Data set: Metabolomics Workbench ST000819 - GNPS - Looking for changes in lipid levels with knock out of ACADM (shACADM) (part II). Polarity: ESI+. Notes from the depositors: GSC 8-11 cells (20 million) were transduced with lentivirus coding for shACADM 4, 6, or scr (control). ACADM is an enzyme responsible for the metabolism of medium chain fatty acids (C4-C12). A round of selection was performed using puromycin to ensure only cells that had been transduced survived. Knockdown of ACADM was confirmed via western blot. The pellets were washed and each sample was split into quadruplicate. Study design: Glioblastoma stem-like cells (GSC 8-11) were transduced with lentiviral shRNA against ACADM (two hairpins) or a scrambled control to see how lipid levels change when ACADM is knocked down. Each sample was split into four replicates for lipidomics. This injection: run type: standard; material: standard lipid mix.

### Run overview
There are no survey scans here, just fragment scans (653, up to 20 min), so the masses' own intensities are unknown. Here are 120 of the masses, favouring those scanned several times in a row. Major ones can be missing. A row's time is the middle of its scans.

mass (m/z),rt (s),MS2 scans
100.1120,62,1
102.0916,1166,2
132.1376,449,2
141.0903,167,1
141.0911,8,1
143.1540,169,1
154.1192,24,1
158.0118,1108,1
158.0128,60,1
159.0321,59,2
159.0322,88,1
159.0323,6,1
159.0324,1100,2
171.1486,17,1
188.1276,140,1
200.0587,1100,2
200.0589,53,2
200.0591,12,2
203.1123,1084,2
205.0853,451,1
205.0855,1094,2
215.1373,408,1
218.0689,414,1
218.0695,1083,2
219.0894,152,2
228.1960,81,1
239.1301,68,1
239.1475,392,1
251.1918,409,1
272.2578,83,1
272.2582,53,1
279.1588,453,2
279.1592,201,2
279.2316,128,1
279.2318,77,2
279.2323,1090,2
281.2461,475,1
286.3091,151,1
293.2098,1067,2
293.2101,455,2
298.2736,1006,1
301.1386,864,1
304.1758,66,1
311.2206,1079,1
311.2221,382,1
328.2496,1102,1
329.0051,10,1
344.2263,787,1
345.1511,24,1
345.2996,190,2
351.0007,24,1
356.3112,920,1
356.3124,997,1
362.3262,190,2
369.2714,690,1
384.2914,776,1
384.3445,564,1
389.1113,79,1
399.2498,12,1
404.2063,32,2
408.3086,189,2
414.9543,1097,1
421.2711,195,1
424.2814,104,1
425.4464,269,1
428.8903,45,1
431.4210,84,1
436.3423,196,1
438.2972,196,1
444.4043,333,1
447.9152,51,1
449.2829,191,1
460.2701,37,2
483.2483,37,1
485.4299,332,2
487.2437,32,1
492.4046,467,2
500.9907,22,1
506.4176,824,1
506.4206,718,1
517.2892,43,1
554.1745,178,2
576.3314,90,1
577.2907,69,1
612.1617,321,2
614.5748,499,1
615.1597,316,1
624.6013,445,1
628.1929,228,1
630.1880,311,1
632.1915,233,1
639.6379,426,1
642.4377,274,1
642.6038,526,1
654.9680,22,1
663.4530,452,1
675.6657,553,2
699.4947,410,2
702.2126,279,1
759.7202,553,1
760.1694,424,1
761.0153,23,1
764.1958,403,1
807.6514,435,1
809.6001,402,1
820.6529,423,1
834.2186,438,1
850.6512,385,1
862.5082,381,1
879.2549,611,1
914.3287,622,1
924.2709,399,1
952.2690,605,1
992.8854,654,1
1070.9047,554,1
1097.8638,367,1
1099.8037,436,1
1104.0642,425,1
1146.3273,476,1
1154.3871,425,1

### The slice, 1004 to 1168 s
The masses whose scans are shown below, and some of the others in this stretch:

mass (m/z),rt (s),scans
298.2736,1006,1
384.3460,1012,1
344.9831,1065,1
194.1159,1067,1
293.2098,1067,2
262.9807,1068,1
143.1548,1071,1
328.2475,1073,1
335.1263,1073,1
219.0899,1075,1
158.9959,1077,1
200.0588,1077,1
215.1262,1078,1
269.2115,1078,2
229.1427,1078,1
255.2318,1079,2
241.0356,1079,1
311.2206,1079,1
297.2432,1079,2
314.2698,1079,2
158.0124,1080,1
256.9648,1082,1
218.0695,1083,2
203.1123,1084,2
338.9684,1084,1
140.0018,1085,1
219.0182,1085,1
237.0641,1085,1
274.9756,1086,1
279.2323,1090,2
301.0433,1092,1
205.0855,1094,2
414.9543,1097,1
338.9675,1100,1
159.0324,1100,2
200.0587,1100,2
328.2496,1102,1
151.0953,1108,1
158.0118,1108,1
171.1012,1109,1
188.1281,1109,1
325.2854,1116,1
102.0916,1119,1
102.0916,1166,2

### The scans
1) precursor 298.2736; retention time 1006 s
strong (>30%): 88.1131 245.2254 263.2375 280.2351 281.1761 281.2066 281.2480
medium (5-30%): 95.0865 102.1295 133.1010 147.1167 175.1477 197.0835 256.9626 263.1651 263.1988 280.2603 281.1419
C18H36NO2+; most likely C18H32O2 as [M+NH4]+. No structure assigned.

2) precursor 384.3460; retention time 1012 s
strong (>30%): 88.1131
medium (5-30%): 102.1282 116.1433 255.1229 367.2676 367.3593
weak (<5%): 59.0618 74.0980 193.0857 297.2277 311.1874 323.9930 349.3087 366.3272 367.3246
By mass alone: 116.1433 C7H18N+, 102.1282 C6H16N+.

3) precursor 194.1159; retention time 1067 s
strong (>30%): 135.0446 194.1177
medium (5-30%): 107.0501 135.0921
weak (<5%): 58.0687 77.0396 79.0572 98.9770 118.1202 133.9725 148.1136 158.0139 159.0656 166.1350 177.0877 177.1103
Best ion formula, uncertain: C11H16NO2+. This spectrum alone may not be enough to confirm it. Estimated probability 0.76.
Peak formulas, by exact mass: 135.0446 = C8H7O2+ loss of C3H9N; 194.1177 = C11H16NO2+ precursor

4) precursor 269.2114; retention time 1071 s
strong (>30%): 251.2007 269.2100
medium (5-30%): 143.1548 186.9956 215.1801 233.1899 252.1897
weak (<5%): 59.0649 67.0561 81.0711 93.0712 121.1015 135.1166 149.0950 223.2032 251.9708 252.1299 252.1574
The ion is C16H29O3+. Estimated probability 0.98.
Peak formulas, by exact mass: 121.1015 = C9H13+; 135.1166 = C10H15+; 215.1801 = C16H23+ loss of 3 H2O; 233.1899 = C16H25O+ loss of 2 H2O; 251.2007 = C16H27O2+ loss of H2O; 269.2100 = C16H29O3+ precursor

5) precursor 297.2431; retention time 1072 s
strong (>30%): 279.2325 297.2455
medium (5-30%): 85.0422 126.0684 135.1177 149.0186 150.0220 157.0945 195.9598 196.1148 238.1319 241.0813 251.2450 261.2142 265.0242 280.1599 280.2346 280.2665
Formula candidates: C18H33O3+ 0.48. Precursor loses H2O to 279.2325.

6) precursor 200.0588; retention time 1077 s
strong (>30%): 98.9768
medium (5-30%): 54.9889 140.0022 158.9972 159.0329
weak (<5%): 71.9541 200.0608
Reads as calcium adduct ion (CaC7H14NO3+). Estimated probability 0.58.

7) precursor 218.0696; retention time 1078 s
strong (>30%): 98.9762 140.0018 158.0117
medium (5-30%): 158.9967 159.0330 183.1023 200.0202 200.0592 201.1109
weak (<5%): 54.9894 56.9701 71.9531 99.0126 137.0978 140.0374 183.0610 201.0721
Reads as calcium adduct ion (CaC7H16NO4+). Estimated probability 0.62.

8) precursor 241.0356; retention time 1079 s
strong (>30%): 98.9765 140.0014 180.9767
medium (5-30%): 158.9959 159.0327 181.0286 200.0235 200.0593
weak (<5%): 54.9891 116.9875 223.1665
Likely metal adduct ion. Estimated probability 0.53.

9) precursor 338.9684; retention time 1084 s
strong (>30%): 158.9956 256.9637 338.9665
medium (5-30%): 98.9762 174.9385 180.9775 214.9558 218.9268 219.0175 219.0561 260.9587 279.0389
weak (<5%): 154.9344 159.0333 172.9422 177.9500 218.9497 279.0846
Likely inorganic or metal-containing ion. A better scan would help confirm this. Estimated probability 0.75.

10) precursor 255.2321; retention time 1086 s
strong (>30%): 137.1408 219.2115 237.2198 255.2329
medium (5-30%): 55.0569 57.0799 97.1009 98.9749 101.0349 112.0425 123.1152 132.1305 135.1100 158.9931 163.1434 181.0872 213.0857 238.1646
The ion is C16H31O2+.

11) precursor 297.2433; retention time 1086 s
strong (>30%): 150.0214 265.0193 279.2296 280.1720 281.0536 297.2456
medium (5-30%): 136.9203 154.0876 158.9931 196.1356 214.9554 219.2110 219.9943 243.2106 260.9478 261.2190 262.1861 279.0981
The ion is C18H33O3+. A better scan would help confirm this.

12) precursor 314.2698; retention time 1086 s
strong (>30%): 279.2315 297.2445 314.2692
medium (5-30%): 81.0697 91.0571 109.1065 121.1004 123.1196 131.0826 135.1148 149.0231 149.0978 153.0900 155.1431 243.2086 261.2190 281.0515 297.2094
Precursor loses H2O + NH3 to 279.2315. By mass alone: 155.1431 C10H19O+, 81.0697 C6H9+.

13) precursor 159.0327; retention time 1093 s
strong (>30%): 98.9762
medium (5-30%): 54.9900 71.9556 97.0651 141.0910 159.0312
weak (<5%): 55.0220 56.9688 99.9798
Unassigned.

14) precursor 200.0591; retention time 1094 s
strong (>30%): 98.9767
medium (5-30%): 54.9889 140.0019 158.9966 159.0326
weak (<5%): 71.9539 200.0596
Reads as calcium adduct ion (CaC7H14NO3+). Estimated probability 0.58.

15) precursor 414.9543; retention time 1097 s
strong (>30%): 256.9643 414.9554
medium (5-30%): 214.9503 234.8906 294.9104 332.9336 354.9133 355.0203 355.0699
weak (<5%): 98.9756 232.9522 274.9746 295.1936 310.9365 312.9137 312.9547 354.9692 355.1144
Likely inorganic or metal-containing ion. Estimated probability 0.80.

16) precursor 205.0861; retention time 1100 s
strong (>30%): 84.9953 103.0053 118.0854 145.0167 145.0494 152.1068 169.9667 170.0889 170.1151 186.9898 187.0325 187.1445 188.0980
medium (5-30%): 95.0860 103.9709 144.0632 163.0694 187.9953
Best ion formula, uncertain: C12H13O3+. This spectrum alone may not be enough to confirm it. Some main peaks are unassigned, so the spectrum may be mixed.

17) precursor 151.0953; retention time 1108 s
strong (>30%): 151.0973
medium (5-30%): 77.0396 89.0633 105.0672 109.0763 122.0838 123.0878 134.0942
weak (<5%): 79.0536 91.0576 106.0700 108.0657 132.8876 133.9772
By mass alone: 108.0657 C3H10NO3+.

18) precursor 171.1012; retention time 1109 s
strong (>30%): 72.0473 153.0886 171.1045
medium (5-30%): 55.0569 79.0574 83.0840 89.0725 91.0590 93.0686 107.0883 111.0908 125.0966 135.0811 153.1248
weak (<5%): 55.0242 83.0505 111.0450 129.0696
The ion is C9H15O3+. This ion alone may not settle the call.

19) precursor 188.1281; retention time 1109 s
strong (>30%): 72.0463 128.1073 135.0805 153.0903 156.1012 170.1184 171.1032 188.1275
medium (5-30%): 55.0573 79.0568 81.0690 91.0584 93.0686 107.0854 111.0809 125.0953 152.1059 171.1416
The ion is C9H18NO3+. Estimated probability 0.99.
Peak formulas, by exact mass: 81.0690 = C6H9+; 107.0854 = C8H11+; 111.0809 = C7H11O+ loss of C2H7NO2; 125.0953 = C8H13O+ loss of CH5NO2; 128.1073 = C7H14NO+ loss of C2H4O2; 135.0805 = C9H11O+ loss of 2 H2O + NH3; 152.1059 = C9H14NO+ loss of 2 H2O; 153.0903 = C9H13O2+ loss of H2O + NH3; 156.1012 = C8H14NO2+ loss of CH4O; 188.1275 = C9H18NO3+ precursor

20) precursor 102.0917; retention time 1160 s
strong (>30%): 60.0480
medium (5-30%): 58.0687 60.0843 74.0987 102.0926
Best ion formula, uncertain: C5H12NO+.

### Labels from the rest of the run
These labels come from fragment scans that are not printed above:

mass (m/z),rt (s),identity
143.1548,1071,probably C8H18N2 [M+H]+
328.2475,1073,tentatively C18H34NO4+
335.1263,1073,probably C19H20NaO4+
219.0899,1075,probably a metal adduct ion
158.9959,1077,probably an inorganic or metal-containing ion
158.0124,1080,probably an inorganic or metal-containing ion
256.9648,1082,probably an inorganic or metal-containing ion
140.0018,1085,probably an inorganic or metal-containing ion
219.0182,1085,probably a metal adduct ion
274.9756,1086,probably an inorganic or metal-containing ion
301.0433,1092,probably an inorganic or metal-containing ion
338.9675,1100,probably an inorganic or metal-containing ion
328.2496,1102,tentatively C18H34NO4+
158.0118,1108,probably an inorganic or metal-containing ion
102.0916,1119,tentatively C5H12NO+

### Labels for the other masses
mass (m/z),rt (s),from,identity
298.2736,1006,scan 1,probably C18H32O2 [M+NH4]+
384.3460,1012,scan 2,unassigned
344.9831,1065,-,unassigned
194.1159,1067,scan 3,tentatively C11H16NO2+
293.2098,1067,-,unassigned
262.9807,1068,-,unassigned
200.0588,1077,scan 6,probably a calcium adduct ion
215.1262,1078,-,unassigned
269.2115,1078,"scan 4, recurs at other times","C16H29O3+ (perhaps background, or a peak's tail)"
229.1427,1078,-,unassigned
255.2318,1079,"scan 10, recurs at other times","probably C16H31O2+ (perhaps background, or a peak's tail)"
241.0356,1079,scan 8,probably a metal adduct ion
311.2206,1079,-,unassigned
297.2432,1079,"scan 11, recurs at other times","probably C18H33O3+ (perhaps background, or a peak's tail)"
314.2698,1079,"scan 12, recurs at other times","unassigned (perhaps background, or a peak's tail)"
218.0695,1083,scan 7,probably a calcium adduct ion
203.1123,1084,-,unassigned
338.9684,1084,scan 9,probably an inorganic or metal-containing ion
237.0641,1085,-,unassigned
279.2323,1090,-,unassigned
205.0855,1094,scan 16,tentatively C12H13O3+ (the spectrum may be mixed)
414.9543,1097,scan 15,probably an inorganic or metal-containing ion
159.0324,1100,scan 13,unassigned
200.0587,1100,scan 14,probably a calcium adduct ion
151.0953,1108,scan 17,unassigned
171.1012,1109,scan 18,probably C9H15O3+
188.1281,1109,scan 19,C9H18NO3+
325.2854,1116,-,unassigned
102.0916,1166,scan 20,tentatively C5H12NO+